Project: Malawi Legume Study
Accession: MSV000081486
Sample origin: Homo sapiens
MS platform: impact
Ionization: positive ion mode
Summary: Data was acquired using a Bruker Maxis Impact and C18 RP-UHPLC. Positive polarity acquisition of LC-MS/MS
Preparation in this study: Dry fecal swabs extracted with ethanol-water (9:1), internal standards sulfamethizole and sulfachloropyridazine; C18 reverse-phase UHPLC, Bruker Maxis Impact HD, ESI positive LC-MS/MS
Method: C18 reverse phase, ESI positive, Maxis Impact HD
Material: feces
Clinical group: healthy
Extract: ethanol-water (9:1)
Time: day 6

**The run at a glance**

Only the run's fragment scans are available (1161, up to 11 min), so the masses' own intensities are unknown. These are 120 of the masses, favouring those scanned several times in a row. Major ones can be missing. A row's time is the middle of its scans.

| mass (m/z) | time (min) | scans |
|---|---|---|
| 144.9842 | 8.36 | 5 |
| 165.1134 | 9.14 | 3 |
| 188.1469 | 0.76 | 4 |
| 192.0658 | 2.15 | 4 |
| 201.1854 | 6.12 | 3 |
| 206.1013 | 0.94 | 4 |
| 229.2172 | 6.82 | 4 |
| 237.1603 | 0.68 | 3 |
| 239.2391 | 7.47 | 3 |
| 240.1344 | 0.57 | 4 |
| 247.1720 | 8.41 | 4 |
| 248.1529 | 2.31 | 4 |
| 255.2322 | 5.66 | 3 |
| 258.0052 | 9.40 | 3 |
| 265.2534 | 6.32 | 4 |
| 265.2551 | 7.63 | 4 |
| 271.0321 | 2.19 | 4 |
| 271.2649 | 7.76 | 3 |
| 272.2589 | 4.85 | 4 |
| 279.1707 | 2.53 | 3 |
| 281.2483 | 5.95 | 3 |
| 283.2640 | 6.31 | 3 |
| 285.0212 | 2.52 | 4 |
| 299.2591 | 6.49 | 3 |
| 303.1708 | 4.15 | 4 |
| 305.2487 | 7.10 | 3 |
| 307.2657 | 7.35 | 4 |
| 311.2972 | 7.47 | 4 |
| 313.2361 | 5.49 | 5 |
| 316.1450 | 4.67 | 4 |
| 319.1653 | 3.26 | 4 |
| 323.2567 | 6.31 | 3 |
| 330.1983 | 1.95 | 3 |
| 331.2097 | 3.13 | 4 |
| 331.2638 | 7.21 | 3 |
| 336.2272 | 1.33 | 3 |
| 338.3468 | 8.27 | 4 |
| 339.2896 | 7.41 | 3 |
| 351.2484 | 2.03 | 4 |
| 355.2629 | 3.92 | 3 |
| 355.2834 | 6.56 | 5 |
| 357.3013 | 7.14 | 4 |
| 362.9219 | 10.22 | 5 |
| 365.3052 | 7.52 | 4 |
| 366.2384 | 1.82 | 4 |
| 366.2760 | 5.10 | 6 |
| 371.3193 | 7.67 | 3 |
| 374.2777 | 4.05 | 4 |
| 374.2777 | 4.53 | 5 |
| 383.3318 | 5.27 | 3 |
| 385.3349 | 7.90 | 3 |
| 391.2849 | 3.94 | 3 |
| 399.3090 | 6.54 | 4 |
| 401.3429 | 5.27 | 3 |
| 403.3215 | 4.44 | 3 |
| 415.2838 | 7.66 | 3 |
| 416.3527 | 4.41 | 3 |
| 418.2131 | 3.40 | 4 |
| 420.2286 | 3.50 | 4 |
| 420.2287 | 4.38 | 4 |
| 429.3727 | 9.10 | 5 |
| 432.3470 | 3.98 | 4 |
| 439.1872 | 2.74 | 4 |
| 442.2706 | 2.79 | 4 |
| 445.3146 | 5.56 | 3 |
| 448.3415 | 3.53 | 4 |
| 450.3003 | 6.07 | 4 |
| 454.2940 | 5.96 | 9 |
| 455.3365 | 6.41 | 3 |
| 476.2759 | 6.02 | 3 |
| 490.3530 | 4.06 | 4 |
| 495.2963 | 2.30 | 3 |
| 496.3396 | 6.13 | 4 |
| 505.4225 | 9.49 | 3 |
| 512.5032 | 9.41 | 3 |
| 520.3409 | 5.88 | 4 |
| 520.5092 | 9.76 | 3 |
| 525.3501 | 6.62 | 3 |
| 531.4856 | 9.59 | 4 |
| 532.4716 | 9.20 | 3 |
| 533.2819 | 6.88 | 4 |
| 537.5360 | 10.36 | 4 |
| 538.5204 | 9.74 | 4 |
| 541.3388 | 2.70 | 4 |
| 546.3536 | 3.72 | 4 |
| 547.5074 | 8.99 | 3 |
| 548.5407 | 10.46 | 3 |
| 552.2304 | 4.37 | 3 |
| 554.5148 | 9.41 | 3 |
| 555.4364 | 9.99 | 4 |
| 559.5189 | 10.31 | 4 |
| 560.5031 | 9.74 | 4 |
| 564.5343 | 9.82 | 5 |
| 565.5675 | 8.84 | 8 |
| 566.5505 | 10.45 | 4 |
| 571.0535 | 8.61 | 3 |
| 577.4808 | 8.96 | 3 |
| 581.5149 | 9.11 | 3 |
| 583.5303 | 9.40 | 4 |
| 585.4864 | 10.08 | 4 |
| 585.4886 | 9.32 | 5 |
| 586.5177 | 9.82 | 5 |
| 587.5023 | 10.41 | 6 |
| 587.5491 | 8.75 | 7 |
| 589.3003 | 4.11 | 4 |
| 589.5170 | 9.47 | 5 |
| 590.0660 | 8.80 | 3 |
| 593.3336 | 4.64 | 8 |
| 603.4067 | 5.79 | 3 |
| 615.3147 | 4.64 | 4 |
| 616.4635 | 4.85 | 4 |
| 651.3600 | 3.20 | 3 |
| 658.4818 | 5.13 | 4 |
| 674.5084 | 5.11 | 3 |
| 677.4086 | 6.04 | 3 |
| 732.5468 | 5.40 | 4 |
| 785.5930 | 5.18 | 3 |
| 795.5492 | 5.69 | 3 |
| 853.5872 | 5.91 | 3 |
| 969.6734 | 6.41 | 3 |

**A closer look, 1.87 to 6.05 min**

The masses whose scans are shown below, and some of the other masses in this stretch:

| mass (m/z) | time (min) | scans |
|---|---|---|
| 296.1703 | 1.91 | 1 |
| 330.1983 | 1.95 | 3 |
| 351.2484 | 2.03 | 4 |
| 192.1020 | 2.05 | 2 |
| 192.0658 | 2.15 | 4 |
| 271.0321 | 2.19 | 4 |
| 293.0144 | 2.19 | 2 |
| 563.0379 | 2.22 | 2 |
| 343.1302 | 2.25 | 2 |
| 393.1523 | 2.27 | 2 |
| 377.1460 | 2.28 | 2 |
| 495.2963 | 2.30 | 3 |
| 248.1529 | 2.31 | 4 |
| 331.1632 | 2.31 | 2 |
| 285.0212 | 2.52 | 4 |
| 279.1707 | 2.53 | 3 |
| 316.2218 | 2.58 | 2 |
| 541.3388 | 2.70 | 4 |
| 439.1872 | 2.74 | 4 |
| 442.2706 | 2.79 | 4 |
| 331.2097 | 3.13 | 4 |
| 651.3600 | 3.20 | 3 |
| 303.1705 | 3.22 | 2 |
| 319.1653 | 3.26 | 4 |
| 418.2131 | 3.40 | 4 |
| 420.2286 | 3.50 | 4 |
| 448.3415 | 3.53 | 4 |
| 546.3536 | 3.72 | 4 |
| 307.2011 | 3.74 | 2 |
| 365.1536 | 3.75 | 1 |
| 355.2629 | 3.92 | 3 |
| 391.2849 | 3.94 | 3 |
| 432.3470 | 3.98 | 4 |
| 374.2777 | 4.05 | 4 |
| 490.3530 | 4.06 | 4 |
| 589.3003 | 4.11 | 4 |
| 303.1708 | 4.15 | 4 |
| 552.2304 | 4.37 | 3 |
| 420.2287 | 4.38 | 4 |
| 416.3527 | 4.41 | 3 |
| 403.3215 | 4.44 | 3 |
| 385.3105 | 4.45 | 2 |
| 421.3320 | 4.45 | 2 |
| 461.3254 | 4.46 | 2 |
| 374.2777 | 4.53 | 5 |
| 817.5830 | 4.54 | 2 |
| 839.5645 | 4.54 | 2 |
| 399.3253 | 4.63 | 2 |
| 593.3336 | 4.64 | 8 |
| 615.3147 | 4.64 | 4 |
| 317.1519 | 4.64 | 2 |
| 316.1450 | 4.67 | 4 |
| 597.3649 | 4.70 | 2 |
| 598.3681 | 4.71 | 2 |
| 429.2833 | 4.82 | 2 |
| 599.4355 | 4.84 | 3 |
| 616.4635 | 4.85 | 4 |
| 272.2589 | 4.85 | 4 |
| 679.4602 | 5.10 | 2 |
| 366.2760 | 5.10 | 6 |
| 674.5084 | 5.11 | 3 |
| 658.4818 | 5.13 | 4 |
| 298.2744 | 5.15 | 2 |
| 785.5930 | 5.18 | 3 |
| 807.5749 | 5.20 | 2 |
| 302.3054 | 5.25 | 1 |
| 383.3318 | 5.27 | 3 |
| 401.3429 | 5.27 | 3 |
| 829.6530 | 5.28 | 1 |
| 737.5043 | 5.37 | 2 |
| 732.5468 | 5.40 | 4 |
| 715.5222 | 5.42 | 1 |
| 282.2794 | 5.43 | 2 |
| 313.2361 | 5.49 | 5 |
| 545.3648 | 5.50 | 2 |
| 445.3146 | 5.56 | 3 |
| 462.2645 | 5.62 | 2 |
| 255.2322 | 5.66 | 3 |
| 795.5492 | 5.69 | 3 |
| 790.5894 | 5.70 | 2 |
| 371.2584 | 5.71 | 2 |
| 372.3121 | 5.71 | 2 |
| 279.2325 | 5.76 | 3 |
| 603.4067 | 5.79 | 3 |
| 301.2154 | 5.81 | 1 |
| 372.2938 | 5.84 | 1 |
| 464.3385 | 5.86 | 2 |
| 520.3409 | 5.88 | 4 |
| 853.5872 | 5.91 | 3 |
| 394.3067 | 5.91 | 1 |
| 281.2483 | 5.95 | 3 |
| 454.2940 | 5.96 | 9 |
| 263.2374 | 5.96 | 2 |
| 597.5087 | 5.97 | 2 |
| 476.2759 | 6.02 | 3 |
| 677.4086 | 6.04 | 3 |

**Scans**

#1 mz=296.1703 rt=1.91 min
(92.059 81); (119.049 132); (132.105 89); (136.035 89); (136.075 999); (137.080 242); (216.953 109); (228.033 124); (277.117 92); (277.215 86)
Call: Formula candidates: C12H26NO7+, score 0.12. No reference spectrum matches.

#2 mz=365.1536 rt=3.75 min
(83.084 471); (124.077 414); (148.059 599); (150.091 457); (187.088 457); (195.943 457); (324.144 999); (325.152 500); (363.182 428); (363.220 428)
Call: Low-mass fragments fit 124.077 C7H10NO+. Formula: undetermined. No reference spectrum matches.

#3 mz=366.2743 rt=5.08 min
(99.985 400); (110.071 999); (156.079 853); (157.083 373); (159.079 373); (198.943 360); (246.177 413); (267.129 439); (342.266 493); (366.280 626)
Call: The ion is C20H36N3O3+. A better scan would help confirm this.

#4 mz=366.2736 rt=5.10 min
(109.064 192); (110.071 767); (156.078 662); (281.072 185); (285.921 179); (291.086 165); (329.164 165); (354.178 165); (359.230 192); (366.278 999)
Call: The ion is C20H36N3O3+. A better scan would help confirm this.

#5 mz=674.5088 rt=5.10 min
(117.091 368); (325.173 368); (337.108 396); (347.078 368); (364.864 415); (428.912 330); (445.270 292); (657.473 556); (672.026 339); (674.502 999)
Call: Ion formula probably C33H72NO12+. A better scan would help confirm this. Some main peaks are unassigned, so the spectrum may be mixed.

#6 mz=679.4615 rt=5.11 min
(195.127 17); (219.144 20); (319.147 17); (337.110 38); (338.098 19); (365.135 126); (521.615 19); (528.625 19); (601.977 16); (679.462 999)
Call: Ion formula probably C33H68NaO12+. Another ion of the same compound would help confirm this.

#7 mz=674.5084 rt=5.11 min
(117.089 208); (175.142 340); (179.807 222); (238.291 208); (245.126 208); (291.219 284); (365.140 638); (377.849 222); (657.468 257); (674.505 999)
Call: Ion formula probably C33H72NO12+. A better scan would help confirm this. Some main peaks are unassigned, so the spectrum may be mixed.

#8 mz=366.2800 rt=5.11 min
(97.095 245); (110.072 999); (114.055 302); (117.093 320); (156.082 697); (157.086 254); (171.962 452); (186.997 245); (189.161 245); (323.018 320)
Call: Low-mass fragments fit 156.082 C11H10N+, 114.055 C5H8NO2+. Formula: undetermined. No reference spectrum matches.

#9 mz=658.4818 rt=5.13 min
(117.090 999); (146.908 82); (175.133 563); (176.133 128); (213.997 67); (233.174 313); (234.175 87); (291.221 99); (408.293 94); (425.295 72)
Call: Formula candidates: C36H69NO7P+, score 0.30. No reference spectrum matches.

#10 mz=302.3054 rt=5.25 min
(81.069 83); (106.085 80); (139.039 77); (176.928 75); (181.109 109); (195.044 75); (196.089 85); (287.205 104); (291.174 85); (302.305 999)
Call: Ion formula probably C18H40NO2+.

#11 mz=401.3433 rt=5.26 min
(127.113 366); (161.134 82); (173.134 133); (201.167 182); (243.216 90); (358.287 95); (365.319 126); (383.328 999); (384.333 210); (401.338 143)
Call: The ion is C27H45O2+.

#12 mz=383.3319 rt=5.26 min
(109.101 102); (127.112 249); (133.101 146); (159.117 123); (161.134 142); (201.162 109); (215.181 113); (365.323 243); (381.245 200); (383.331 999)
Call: Low-mass fragments fit 159.117 C12H15+, 133.101 C10H13+. Formula: undetermined. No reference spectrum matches.

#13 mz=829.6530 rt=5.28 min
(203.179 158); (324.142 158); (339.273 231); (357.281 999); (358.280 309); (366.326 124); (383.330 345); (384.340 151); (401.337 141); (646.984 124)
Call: Formula: undetermined. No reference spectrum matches.

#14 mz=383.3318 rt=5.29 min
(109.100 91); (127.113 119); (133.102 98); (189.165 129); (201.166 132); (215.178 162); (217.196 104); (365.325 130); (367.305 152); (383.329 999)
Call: Low-mass fragments fit 133.102 C10H13+. Formula: undetermined. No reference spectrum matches.

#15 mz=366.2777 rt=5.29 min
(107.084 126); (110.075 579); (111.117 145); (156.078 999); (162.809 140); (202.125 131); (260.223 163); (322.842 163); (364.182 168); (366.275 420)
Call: Ion formula probably C20H36N3O3+. A better scan would help confirm this.

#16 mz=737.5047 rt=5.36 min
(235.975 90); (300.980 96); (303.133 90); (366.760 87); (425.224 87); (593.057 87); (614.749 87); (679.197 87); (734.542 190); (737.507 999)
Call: The ion is C36H74NaO13+. Another ion of the same compound would help confirm this.

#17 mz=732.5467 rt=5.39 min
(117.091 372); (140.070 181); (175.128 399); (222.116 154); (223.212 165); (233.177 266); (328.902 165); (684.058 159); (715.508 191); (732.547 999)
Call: Ion formula probably C36H78NO13+.

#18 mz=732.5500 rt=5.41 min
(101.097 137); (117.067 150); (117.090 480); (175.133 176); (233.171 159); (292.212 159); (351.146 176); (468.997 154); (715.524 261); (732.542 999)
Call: Ion formula probably C36H78NO13+. A better scan would help confirm this.

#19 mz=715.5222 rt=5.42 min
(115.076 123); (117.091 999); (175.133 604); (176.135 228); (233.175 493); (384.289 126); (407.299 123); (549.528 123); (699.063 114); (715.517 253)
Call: Likely PPG (12), CC(O)COC(C)COC(C)COC(C)COC(C)COC(C)COC(C)COC(C)COC(C)COC(C)COC(C)COC(C)CO (C36H74O13, [M+H]+). Class: Organooxygen compounds.
Possible structures for C36H74O13 [M+H]+ (probability):
  PPG (12), CC(O)COC(C)COC(C)COC(C)COC(C)COC(C)COC(C)COC(C)COC(C)COC(C)COC(C)COC(C)CO 0.85
  none of these 0.15
Fragment ions:
  115.076 = C6H11O2+
  117.091 = C6H13O2+
  175.133 = C9H19O3+
  233.175 = C12H25O4+
  407.299 = C21H43O7+
  715.517 = precursor

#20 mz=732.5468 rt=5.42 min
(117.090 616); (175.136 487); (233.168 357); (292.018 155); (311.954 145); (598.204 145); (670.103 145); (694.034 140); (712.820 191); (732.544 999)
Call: Comes out with scan 19, and the two masses fit one molecule, C36H74O13, as [M+H]+ there and [M+NH4]+ here. That would make the ion C36H78NO13+.

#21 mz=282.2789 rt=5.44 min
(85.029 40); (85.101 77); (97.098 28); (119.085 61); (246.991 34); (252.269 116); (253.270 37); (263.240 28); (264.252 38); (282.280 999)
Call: Ion formula probably C18H36NO+.

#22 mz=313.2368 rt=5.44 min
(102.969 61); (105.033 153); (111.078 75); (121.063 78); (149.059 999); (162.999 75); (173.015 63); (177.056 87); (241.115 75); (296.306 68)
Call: C18H33O4+; most likely C18H32O4 as [M+H]+. No structure assigned. A better scan would help confirm this.
Fragment ions:
  105.033 = C7H5O+
  149.059 = C9H9O2+

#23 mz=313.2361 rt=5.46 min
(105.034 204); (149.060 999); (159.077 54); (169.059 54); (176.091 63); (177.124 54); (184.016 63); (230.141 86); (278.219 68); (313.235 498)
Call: C18H33O4+; most likely C18H32O4 as [M+H]+. No structure assigned. A better scan would help confirm this.
Fragment ions:
  105.034 = C7H5O+
  149.060 = C9H9O2+
  313.235 = precursor

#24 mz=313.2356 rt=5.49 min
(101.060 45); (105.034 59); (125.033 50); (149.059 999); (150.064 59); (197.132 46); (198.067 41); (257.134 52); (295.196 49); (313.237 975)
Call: Ion formula probably C18H33O4+. A better scan would help confirm this.
Fragment ions:
  101.060 = C5H9O2+
  105.034 = C7H5O+
  149.059 = C9H9O2+
  197.132 = C15H17+
  313.237 = precursor

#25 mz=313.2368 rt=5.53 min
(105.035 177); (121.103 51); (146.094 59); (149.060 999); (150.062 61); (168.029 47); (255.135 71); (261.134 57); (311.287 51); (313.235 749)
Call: Formula candidates: C18H33O4+, score 0.22. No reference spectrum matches.

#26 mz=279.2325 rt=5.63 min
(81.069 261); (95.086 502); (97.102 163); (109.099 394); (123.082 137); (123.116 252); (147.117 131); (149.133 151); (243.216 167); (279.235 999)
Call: Low-mass fragments fit 149.133 C11H17+, 147.117 C11H15+, 123.082 C8H11O+, 97.102 C7H13+, 95.086 C7H11+. Formula: undetermined. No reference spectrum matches.

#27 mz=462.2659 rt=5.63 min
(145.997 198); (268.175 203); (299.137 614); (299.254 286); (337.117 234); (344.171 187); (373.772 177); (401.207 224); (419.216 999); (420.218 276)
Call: Formula: undetermined. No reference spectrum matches.

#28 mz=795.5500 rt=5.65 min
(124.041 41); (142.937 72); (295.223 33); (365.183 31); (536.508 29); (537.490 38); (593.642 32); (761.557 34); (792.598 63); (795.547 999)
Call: Ion formula probably C39H80NaO14+. Another ion of the same compound would help confirm this.

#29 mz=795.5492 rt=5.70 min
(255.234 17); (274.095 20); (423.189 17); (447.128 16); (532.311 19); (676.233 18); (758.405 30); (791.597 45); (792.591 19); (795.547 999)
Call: Ion formula probably C39H80NaO14+. Another ion of the same compound would help confirm this.

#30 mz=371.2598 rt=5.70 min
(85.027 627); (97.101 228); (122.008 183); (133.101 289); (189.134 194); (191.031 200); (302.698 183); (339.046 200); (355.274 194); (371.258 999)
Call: Ion formula probably C24H35O3+. Some main peaks are unassigned, so the spectrum may be mixed.

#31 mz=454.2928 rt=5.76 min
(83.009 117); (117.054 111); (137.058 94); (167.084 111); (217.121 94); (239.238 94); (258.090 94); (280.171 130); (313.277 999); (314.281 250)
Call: Ion formula probably C21H45NO7P+.

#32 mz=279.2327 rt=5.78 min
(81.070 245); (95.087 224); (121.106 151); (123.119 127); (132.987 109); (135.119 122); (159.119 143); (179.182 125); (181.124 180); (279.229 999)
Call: Low-mass fragments fit 81.070 C6H9+. Formula: undetermined. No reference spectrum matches.

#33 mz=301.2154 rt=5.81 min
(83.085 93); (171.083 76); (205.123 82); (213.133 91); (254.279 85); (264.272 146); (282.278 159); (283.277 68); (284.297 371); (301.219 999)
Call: Low-mass fragments fit 83.085 C6H11+. Formula: undetermined. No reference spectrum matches.

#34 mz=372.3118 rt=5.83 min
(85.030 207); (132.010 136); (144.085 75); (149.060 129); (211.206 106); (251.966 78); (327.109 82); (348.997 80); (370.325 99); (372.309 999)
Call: Ion formula probably C21H42NO4+.

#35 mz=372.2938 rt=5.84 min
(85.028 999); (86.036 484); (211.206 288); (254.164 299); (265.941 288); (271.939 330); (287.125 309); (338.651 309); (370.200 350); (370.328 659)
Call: Low-mass fragments fit 85.028 C4H5O2+. Formula: undetermined. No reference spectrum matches.

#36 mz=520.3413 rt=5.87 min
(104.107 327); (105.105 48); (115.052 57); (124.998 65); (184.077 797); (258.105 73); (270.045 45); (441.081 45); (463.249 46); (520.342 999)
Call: Probably LPC 18:2, C26H50NO7P, as [M+H]+.
Fragment ions:
  104.107 = C5H14NO+
  184.077 = C12H10NO+
  520.342 = precursor

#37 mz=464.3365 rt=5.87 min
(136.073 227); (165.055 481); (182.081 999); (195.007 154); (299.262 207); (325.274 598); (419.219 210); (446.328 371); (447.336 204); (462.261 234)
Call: Ion formula probably C27H46NO5+.
Possible structures for C27H45NO5 [M+H]+ (probability):
  CCCCCCCC(O)CCCCCCCCCC(=O)NC(Cc1ccc(O)cc1)C(=O)O (in silico) 0.05
  O=C(CCCCCCCCCCCCCCCCCO)NC(Cc1ccc(O)cc1)C(=O)O (in silico) 0.05
  CCCCCCCCCCCCCCCC(O)CC(=O)NC(Cc1ccc(O)cc1)C(=O)O (in silico) 0.05
  none of these 0.85
Fragment ions:
  165.055 = C9H9O3+
  182.081 = C9H12NO3+
  299.262 = C21H33N+•
  325.274 = C20H37O3+
  446.328 = C27H44NO4+
  447.336 = C27H45NO4+•

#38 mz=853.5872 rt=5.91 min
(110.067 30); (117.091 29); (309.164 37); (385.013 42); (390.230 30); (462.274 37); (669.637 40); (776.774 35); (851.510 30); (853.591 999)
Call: Ion formula probably C42H86NaO15+. Another ion of the same compound would help confirm this.

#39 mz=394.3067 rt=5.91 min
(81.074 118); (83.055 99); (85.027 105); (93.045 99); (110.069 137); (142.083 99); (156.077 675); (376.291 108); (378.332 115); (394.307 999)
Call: C22H40N3O3+; most likely C22H39N3O3 as [M+H]+. No structure assigned.

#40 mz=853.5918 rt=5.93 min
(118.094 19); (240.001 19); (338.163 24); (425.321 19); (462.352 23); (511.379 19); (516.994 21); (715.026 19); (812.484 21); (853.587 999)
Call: Ion formula probably C42H86NaO15+. Another ion of the same compound would help confirm this.

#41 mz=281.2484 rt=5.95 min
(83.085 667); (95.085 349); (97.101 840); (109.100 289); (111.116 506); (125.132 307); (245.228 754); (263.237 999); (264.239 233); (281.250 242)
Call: C18H33O2+; most likely C18H32O2 as [M+H]+. No structure assigned. Class: Fatty Acyls.
Fragment ions:
  83.085 = C6H11+
  95.085 = C7H11+
  97.101 = C7H13+
  109.100 = C8H13+
  111.116 = C8H15+
  125.132 = C9H17+
  245.228 = C18H29+
  263.237 = C18H31O+
  281.250 = precursor

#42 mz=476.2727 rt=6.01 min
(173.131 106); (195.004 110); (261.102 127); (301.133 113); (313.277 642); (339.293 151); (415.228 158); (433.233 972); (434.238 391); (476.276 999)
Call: Tentatively the lipid LPE 16:0 (C21H44NO7P, [M+Na]+).
Fragment ions:
  433.233 = C19H39NaO7P+
  476.276 = precursor

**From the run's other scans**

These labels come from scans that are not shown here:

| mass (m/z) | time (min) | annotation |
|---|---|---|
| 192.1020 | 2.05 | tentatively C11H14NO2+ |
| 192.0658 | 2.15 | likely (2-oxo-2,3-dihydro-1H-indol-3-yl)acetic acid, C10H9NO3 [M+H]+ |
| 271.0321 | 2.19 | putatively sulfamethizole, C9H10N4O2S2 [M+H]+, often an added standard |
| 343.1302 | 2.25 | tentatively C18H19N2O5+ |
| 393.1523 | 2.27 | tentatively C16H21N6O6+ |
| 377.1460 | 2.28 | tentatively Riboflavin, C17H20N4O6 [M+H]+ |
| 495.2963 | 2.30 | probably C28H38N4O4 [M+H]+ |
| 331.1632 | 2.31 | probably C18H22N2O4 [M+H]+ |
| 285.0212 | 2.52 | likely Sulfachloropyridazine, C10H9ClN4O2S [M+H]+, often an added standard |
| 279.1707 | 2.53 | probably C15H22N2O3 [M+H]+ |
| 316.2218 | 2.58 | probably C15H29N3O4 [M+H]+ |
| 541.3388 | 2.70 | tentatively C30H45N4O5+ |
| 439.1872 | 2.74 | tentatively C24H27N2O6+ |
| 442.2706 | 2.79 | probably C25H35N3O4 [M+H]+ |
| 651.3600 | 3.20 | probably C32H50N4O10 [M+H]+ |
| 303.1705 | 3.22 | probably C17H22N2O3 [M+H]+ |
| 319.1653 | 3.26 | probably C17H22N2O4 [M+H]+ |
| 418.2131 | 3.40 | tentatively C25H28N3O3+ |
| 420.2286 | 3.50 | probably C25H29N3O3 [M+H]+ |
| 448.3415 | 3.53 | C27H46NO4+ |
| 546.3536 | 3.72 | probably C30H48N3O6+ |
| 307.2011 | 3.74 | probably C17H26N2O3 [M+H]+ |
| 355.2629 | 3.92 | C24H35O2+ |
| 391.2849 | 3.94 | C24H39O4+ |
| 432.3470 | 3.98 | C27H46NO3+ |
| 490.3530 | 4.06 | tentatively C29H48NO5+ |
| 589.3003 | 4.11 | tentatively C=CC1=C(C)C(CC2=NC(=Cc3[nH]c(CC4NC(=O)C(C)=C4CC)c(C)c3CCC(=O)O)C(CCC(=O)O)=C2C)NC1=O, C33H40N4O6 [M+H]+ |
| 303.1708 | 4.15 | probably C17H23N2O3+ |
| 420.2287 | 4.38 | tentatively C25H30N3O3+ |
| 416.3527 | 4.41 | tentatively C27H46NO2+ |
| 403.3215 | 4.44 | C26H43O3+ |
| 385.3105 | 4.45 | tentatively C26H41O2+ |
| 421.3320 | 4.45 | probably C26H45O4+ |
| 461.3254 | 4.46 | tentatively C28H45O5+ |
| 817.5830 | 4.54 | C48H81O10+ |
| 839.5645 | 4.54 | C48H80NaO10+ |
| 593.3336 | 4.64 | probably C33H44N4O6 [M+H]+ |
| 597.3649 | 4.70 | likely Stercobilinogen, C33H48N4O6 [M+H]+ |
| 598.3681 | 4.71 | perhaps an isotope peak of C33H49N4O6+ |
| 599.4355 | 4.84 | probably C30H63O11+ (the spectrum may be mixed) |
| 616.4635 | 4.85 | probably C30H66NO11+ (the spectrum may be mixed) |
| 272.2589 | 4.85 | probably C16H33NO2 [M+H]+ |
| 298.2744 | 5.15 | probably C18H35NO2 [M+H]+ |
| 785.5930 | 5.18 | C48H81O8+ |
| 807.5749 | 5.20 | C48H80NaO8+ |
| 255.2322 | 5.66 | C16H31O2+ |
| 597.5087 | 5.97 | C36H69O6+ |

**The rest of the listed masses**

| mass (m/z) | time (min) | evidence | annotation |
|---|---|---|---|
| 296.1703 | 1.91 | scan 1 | unknown |
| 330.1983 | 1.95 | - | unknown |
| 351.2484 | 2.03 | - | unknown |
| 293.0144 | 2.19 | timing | probably [M+Na]+ of the molecule that gives 271.0321 (putatively sulfamethizole), often an added standard |
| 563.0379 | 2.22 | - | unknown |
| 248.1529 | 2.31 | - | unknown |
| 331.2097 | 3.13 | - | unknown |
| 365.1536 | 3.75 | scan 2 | unknown |
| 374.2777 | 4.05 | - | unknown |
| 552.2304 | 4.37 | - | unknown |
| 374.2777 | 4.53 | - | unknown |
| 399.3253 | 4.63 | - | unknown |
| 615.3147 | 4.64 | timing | probably [M+Na]+ of the molecule that gives 593.3336 (C33H44N4O6) |
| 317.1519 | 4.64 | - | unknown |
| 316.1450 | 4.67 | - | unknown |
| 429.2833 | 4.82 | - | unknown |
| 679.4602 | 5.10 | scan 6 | tentatively C33H68NaO12+ |
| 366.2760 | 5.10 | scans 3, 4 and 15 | probably C20H36N3O3+ |
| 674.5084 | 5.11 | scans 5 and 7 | tentatively C33H72NO12+ (the spectrum may be mixed) |
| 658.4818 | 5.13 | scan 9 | unknown |
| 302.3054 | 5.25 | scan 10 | tentatively C18H40NO2+ |
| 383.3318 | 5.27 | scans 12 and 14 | unknown |
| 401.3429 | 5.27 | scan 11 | probably C27H45O2+ |
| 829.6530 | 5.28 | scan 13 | unknown |
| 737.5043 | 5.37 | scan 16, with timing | probably [M+Na]+ of the molecule that gives 715.5222 (likely PPG (12)), usually a lab contaminant |
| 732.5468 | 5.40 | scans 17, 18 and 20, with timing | probably [M+NH4]+ of the molecule that gives 715.5222 (likely PPG (12)), usually a lab contaminant |
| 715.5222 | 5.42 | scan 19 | likely PPG (12), C36H74O13 [M+H]+, usually a lab contaminant |
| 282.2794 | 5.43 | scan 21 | tentatively C18H36NO+ |
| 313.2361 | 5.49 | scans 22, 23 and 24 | probably C18H32O4 [M+H]+ |
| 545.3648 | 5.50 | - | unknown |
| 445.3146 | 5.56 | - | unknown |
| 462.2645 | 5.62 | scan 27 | unknown |
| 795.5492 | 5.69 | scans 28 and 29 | tentatively C39H80NaO14+ |
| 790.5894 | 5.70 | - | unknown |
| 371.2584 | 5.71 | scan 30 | tentatively C24H35O3+ (the spectrum may be mixed) |
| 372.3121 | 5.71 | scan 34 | tentatively C21H42NO4+ |
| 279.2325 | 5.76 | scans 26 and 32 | unknown |
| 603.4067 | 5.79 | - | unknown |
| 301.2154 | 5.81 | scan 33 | unknown |
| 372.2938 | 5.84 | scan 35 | unknown |
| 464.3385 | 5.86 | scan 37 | tentatively C27H46NO5+ |
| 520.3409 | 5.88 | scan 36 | likely LPC 18:2, C26H50NO7P [M+H]+ |
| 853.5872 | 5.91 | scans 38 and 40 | tentatively C42H86NaO15+ |
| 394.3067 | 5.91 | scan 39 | probably C22H39N3O3 [M+H]+ |
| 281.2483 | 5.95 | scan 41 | probably C18H32O2 [M+H]+ |
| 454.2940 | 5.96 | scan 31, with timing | probably [M+H]+ of the molecule that gives 476.2759 (tentatively LPE 16:0) |
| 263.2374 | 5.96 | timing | probably [M+H-H2O]+ of the molecule that gives 281.2483 (C18H32O2) |
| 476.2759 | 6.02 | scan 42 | tentatively LPE 16:0, C21H44NO7P [M+Na]+ |
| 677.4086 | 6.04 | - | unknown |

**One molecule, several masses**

- At 2.19 min, 2 masses probably come from one molecule, putatively sulfamethizole (C9H10N4O2S2), often an added standard: 271.0321 [M+H]+ and 293.0144 [M+Na]+.
- At 4.64 min, 2 masses probably come from one molecule, C33H44N4O6: 593.3336 [M+H]+ and 615.3147 [M+Na]+.
- At 5.42 min, 3 masses probably come from one molecule, likely PPG (12) (C36H74O13), usually a lab contaminant: 715.5222 [M+H]+, 737.5043 [M+Na]+ and 732.5468 [M+NH4]+.
- At 5.95 min, 2 masses probably come from one molecule, C18H32O2: 281.2483 [M+H]+ and 263.2374 [M+H-H2O]+.
- At 6.02 min, 2 masses probably come from one molecule, tentatively LPE 16:0 (C21H44NO7P): 476.2759 [M+Na]+ and 454.2940 [M+H]+.